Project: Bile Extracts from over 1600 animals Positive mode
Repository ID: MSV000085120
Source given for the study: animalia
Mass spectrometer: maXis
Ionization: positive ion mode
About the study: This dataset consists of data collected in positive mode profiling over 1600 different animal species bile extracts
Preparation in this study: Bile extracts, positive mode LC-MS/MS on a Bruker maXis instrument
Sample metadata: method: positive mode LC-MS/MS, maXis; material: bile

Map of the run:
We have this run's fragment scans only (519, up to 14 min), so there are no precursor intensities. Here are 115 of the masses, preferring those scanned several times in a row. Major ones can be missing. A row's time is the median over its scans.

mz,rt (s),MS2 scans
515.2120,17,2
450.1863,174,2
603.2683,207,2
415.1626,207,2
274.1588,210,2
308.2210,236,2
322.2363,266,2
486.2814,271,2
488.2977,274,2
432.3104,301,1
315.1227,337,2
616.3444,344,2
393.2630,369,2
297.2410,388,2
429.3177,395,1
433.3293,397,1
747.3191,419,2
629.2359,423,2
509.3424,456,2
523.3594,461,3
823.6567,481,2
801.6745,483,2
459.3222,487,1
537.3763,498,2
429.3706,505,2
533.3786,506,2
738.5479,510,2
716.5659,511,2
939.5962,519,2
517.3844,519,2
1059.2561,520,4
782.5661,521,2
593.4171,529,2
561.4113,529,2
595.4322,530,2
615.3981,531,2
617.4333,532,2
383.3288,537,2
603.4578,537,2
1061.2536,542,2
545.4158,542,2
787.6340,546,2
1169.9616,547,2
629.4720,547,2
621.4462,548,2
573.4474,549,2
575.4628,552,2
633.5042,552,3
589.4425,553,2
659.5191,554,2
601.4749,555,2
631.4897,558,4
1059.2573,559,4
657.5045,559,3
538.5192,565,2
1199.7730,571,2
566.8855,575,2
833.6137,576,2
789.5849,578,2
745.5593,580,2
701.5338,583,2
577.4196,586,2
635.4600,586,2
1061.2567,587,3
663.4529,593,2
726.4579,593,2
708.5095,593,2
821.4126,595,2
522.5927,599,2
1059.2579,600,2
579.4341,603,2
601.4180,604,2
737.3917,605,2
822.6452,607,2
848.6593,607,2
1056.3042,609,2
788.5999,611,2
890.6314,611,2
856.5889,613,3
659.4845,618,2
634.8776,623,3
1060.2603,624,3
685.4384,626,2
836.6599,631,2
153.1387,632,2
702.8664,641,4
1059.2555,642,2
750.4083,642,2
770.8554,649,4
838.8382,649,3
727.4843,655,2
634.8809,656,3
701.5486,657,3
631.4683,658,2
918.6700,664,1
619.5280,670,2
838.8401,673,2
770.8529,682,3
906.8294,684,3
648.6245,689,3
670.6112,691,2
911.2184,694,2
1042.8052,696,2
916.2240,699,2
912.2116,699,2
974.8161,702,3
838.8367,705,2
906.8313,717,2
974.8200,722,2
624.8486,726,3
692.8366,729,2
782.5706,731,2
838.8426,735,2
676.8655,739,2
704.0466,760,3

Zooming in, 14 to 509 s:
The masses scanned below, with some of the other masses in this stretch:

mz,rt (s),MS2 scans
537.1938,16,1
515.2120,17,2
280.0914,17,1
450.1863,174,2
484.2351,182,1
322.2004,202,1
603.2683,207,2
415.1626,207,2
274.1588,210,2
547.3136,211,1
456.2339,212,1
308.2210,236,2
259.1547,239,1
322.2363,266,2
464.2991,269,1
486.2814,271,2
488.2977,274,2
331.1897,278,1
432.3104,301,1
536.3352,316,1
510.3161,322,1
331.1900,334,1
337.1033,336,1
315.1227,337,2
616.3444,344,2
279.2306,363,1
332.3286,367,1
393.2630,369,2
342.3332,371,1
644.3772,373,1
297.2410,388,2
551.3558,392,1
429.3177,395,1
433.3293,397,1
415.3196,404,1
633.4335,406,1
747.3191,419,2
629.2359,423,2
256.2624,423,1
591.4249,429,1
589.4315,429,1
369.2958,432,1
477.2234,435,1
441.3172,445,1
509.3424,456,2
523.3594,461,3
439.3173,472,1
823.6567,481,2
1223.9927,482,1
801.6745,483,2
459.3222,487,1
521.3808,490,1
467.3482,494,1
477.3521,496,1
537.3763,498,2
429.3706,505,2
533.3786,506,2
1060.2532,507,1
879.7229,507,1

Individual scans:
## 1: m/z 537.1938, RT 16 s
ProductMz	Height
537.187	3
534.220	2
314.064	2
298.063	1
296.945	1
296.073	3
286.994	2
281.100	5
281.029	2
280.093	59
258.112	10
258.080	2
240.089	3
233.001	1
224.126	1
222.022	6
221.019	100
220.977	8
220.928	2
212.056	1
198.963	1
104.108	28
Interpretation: Composition C16H40N2NaO12P2+; not identified further. (p = 0.97). Class: Glycerophospholipids.
Fragment ions:
  m/z 104.108 C5H14NO+
  m/z 258.112 C15H16NO3+

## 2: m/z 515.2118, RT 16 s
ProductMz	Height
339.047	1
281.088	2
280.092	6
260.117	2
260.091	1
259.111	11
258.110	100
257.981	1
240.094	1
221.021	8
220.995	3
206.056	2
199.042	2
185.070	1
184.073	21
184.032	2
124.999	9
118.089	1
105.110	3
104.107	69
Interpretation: Composition C16H41N2O12P2+; not identified further. (p = 0.95).
Fragment ions:
  m/z 104.107 C5H14NO+
  m/z 124.999 C2H6O4P+
  m/z 184.073 C5H15NO4P+
  m/z 221.021 C7H10O6P+
  m/z 258.110 C8H21NO6P+

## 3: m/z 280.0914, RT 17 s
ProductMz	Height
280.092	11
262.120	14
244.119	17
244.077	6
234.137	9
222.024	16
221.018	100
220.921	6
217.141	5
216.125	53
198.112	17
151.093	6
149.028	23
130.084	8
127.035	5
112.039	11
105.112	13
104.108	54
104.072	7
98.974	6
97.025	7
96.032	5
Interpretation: [M+Na]+ of C8H20NO6P; best candidate, uncertain: Glycero-3-phosphocholine, C[N+](C)(C)CCOP(=O)([O-])OCC(O)CO. (p = 0.58). Class: Glycerophospholipids.
Ranked candidates for C8H20NO6P [M+Na]+:
  Glycero-3-phosphocholine, C[N+](C)(C)CCOP(=O)([O-])OCC(O)CO, p=58%
  beta-glycerylphosphocholine, C[N+](C)(C)CCOP(=O)([O-])OC(CO)CO, p=7%
  none of these, p=35%
Fragment ions:
  m/z 97.025 C3H6NaO2+
  m/z 104.108 C5H14NO+
  m/z 112.039 C5H6NO2+
  m/z 221.018 C5H11NaO6P+
  m/z 280.092 precursor

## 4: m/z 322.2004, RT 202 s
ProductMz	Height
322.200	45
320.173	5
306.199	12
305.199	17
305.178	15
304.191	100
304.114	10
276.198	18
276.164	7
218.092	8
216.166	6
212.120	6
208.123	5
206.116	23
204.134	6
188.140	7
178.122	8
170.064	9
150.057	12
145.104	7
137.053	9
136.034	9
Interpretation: Composition C18H28NO4+; not identified further. (p = 0.97).
Fragment ions:
  m/z 178.122 C11H16NO+
  m/z 304.191 C18H26NO3+
  m/z 305.199 C18H27NO3+•
  m/z 322.200 precursor

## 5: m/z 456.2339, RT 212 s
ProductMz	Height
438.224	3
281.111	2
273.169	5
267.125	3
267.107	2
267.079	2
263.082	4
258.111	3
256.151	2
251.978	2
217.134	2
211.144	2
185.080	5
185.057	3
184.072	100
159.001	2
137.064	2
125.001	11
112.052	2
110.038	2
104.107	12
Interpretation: A weak lead: LPC 11:1;O2, C19H38NO9P, [M+H]+. (p = 0.86).
Fragment ions:
  m/z 104.107 C5H14NO+
  m/z 125.001 C2H6O4P+
  m/z 184.072 C5H15NO4P+
  m/z 185.080 C9H13O4+
  m/z 273.169 C14H25O5+

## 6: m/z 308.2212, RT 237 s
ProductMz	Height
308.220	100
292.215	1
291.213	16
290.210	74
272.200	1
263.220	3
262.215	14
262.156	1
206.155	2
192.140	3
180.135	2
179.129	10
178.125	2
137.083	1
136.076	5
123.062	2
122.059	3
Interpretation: Likely formula C18H29NO3 ([M+H]+, ion C18H30NO3+). (p = 1.00).
Fragment ions:
  m/z 122.059 C7H8NO+
  m/z 136.076 C8H10NO+
  m/z 179.129 C11H17NO+•
  m/z 262.215 C17H28NO+
  m/z 290.210 C18H28NO2+
  m/z 308.220 precursor

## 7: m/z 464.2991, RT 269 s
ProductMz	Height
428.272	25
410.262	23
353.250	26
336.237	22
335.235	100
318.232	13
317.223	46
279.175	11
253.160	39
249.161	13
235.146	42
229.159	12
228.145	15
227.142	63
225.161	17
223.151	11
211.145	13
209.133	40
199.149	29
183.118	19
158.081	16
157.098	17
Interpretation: Composition C26H42NO6+; not identified further. A better scan would help confirm this.

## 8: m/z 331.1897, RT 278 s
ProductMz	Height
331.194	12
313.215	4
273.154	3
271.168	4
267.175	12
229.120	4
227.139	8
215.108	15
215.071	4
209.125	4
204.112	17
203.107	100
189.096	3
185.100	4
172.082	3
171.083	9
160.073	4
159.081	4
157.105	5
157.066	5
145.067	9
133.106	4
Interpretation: Likely formula C20H26O4 ([M+H]+, ion C20H27O4+). A better scan would help confirm this. (p = 0.76).
Fragment ions:
  m/z 157.066 C11H9O+
  m/z 203.107 C13H15O2+
  m/z 215.071 C13H11O3+
  m/z 267.175 C19H23O+

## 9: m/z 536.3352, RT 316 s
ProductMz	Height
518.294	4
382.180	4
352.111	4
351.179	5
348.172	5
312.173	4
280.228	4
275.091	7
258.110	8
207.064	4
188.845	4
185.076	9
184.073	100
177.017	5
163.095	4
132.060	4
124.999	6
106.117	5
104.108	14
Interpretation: Likely the lipid PC 18:1 (C26H50NO8P, [M+H]+). (p = 0.84).
Fragment ions:
  m/z 104.108 C5H14NO+
  m/z 124.999 C2H6O4P+
  m/z 177.017 C9H5O4+
  m/z 184.073 C5H15NO4P+
  m/z 258.110 C8H21NO6P+
  m/z 275.091 C15H15O5+

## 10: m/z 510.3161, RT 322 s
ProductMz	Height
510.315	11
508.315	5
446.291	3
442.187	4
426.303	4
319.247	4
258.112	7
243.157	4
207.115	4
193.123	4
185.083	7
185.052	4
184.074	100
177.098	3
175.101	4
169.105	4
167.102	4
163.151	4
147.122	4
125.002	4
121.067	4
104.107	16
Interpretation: A weak lead: LPC 16:1;O, C24H48NO8P, [M+H]+. (p = 0.54).
Fragment ions:
  m/z 104.107 C5H14NO+
  m/z 184.074 C5H15NO4P+
  m/z 193.123 C12H17O2+
  m/z 207.115 C9H20O3P+
  m/z 258.112 C15H16NO3+
  m/z 510.315 precursor

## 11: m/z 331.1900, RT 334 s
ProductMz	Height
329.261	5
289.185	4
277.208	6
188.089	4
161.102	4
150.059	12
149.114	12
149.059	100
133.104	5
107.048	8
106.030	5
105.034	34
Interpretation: Best ion formula, uncertain: C20H27O4+. The call may need more than this one scan. (p = 0.56).
Fragment ions:
  m/z 105.034 C7H5O+
  m/z 149.059 C9H9O2+

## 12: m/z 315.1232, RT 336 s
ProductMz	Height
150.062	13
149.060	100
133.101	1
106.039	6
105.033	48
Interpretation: Likely Diethylene glycol dibenzoate, O=C(OCCOCCOC(=O)c1ccccc1)c1ccccc1 (C18H18O5, [M+H]+). (p = 0.84).
Ranked candidates for C18H18O5 [M+H]+:
  Diethylene glycol dibenzoate, O=C(OCCOCCOC(=O)c1ccccc1)c1ccccc1, p=84%
  none of these, p=16%
Fragment ions:
  m/z 105.033 C7H5O+ benzoyl
  m/z 149.060 C9H9O2+ (piece *CCOC(=O)c1ccccc1)

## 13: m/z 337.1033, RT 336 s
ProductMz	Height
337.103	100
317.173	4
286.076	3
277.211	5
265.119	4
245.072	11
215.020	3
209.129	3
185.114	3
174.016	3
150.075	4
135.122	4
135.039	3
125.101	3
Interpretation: Appears at about the same time as scan 12, and together they fit one molecule, C18H18O5, as [M+H]+ there and [M+Na]+ here. That would make the ion C18H18NaO5+.

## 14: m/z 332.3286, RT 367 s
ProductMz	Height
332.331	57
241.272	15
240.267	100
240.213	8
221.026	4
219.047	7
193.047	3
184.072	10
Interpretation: [M]+ of C23H42N; probably Benzyl-dimethyl-tetradecylammonium, CCCCCCCCCCCCCC[N+](C)(C)Cc1ccccc1 or a near isomer. A better scan would help confirm this. (p = 0.74).
Fragment ions:
  m/z 240.267 C16H34N+
  m/z 332.331 precursor

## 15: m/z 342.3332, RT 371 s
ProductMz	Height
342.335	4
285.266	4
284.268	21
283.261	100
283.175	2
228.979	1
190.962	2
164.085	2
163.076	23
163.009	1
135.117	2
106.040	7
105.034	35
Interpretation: [M]+ of C21H44NO2; probably hexadecanoylcholine, CCCCCCCCCCCCCCCC(=O)OCC[N+](C)(C)C or a near isomer. (p = 0.73).
Fragment ions:
  m/z 283.261 C18H35O2+
  m/z 342.335 precursor

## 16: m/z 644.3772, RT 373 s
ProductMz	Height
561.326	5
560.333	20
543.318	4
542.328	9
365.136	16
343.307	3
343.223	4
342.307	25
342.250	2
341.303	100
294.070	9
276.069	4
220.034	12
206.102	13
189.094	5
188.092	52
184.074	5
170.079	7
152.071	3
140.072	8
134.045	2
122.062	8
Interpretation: Likely formula C29H58NO12P ([M+H]+, ion C29H59NO12P+). (p = 0.92). Class: Glycerophospholipids.
Ranked candidates for C29H58NO12P [M+H]+:
  CCCCCCCCCCCCCCCCCC(=O)OCC(O)COP(=O)(O)OCCNCC1(O)OCC(O)C(O)C1O, p=32%
  CCCCCCCCCCCCCCCCCC(=O)OC(CO)COP(=O)(O)OCCNCC1(O)OCC(O)C(O)C1O, p=17%
  none of these, p=51%
Fragment ions:
  m/z 188.092 C8H14NO4+
  m/z 206.102 C8H16NO5+
  m/z 341.303 C21H41O3+
  m/z 343.223 C15H36O6P+
  m/z 560.333 C28H51NO8P+

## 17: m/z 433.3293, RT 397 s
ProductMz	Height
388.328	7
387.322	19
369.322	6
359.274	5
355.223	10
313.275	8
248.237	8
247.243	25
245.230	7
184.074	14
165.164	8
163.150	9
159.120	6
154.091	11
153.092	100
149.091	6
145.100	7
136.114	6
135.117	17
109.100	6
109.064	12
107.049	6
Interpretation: Composition C27H45O4+; not identified further. (p = 0.93).
Ranked candidates for C27H44O4 [M+H]+:
  Calcitetrol, C=C1C(=CC=C2CCCC3(C)C2CCC3C(C)CCC(O)C(C)(C)O)CC(O)CC1O, p=27%
  1alpha,23S,25-trihydroxycholecalciferol, C=C1C(=CC=C2CCCC3(C)C2CCC3C(C)CC(O)CC(C)(C)O)CC(O)CC1O, p=13%
  CC(CCCC(C)(C)O)C1CCC2C(=CC3OOCC4=C3CC(O)CC4)CCCC21C, p=4%
  none of these, p=56%
Fragment ions:
  m/z 107.049 C7H7O+
  m/z 109.064 C7H9O+
  m/z 135.117 C10H15+
  m/z 153.092 C9H13O2+
  m/z 165.164 C12H21+
  m/z 247.243 C18H31+
  m/z 313.275 C19H37O3+

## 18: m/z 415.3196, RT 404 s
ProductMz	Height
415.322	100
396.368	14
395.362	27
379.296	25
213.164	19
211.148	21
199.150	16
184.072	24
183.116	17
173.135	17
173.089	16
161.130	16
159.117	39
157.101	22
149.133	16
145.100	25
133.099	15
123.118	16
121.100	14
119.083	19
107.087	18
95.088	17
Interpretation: Fragments with one fitting formula: 159.117 C12H15+, 157.101 C12H13+, 149.133 C11H17+, 123.118 C9H15+, 121.100 C9H13+.

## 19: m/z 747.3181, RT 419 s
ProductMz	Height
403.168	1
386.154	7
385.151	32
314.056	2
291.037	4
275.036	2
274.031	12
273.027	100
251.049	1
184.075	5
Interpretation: Composition C40H54NaO8P2+; not identified further. (p = 0.98)

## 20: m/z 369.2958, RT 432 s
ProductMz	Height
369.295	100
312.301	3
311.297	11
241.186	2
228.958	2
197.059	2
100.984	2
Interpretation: Reads as siloxane background ion. A better scan would help confirm this. (p = 0.93)

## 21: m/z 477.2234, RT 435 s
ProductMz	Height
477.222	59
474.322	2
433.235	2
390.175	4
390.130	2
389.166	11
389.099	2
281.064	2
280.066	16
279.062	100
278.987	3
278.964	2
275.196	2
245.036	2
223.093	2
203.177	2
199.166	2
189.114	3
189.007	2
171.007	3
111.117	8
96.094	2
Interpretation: [M+Na]+ of C27H34O6; a weak lead is CC(C)C(=O)OCC(C)(C)C(OC(=O)c1ccccc1C(=O)OCc1ccccc1)C(C)C or something close to it. (p = 0.54).
Fragment ions:
  m/z 111.117 C8H15+
  m/z 279.062 C15H12NaO4+
  m/z 477.222 precursor

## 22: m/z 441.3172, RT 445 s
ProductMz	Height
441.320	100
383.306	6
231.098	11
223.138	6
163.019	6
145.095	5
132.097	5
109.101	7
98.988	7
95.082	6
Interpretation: Best ion formula, uncertain: C23H46NaO6+.

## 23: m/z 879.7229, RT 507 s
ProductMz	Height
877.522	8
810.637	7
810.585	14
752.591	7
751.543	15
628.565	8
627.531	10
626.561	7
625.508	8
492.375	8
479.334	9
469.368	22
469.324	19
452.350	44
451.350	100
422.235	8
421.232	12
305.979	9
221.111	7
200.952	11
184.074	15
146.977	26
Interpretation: Best ion formula, uncertain: C58H96NaO4+. A better scan would help confirm this.

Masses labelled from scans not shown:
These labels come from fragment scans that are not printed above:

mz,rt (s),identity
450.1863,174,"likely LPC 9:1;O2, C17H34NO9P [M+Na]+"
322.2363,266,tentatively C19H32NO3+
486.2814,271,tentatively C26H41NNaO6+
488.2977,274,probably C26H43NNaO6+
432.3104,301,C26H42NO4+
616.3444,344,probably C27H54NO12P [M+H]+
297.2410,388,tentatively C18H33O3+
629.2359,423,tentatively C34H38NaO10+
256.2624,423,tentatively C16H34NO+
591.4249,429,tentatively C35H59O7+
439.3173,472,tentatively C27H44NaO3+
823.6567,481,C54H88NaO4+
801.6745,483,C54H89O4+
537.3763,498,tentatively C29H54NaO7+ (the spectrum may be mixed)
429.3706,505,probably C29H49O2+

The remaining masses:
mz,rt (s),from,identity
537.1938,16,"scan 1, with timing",probably [2M+Na]+ of the molecule that gives 280.0914 (tentatively Glycero-3-phosphocholine)
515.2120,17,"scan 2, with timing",probably [2M+H]+ of the molecule that gives 280.0914 (tentatively Glycero-3-phosphocholine)
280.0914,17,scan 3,"tentatively Glycero-3-phosphocholine, C8H20NO6P [M+Na]+"
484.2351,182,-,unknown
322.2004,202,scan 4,C18H28NO4+
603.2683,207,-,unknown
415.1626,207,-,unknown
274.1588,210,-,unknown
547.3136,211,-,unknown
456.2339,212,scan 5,"tentatively LPC 11:1;O2, C19H38NO9P [M+H]+"
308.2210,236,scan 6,probably C18H29NO3 [M+H]+
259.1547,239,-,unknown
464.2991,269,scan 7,probably C26H42NO6+
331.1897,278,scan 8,probably C20H26O4 [M+H]+
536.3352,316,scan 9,"likely PC 18:1, C26H50NO8P [M+H]+"
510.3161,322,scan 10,"tentatively LPC 16:1;O, C24H48NO8P [M+H]+"
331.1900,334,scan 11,tentatively C20H27O4+
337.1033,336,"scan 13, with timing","probably [M+Na]+ of the molecule that gives 315.1227 (likely Diethylene glycol dibenzoate), usually a lab contaminant"
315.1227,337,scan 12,"likely Diethylene glycol dibenzoate, C18H18O5 [M+H]+, usually a lab contaminant"
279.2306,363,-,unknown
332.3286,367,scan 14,"likely Benzyl-dimethyl-tetradecylammonium or an isomer, C23H42N [M]+, usually a lab contaminant"
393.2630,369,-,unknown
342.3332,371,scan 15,"likely hexadecanoylcholine or an isomer, C21H44NO2 [M]+"
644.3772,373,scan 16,probably C29H58NO12P [M+H]+
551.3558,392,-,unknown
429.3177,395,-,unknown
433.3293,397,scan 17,C27H45O4+
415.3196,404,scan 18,unknown
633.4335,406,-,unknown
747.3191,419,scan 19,C40H54NaO8P2+
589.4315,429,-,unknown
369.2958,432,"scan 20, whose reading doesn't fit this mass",unknown
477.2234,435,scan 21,"tentatively CC(C)C(=O)OCC(C)(C)C(OC(=O)c1ccccc1C(=O)OCc1ccccc1)C(C)C or an isomer, C27H34O6 [M+Na]+, usually a lab contaminant"
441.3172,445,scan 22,tentatively C23H46NaO6+
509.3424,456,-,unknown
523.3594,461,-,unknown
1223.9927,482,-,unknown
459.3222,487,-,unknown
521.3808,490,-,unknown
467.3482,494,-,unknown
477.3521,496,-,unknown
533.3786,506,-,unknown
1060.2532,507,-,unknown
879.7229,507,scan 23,tentatively C58H96NaO4+

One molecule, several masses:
- At 17 s, 3 masses probably come from one molecule, tentatively Glycero-3-phosphocholine (C8H20NO6P): 280.0914 [M+Na]+, 515.2120 [2M+H]+ and 537.1938 [2M+Na]+.
- At 337 s, 2 masses probably come from one molecule, likely Diethylene glycol dibenzoate (C18H18O5), usually a lab contaminant: 315.1227 [M+H]+ and 337.1033 [M+Na]+.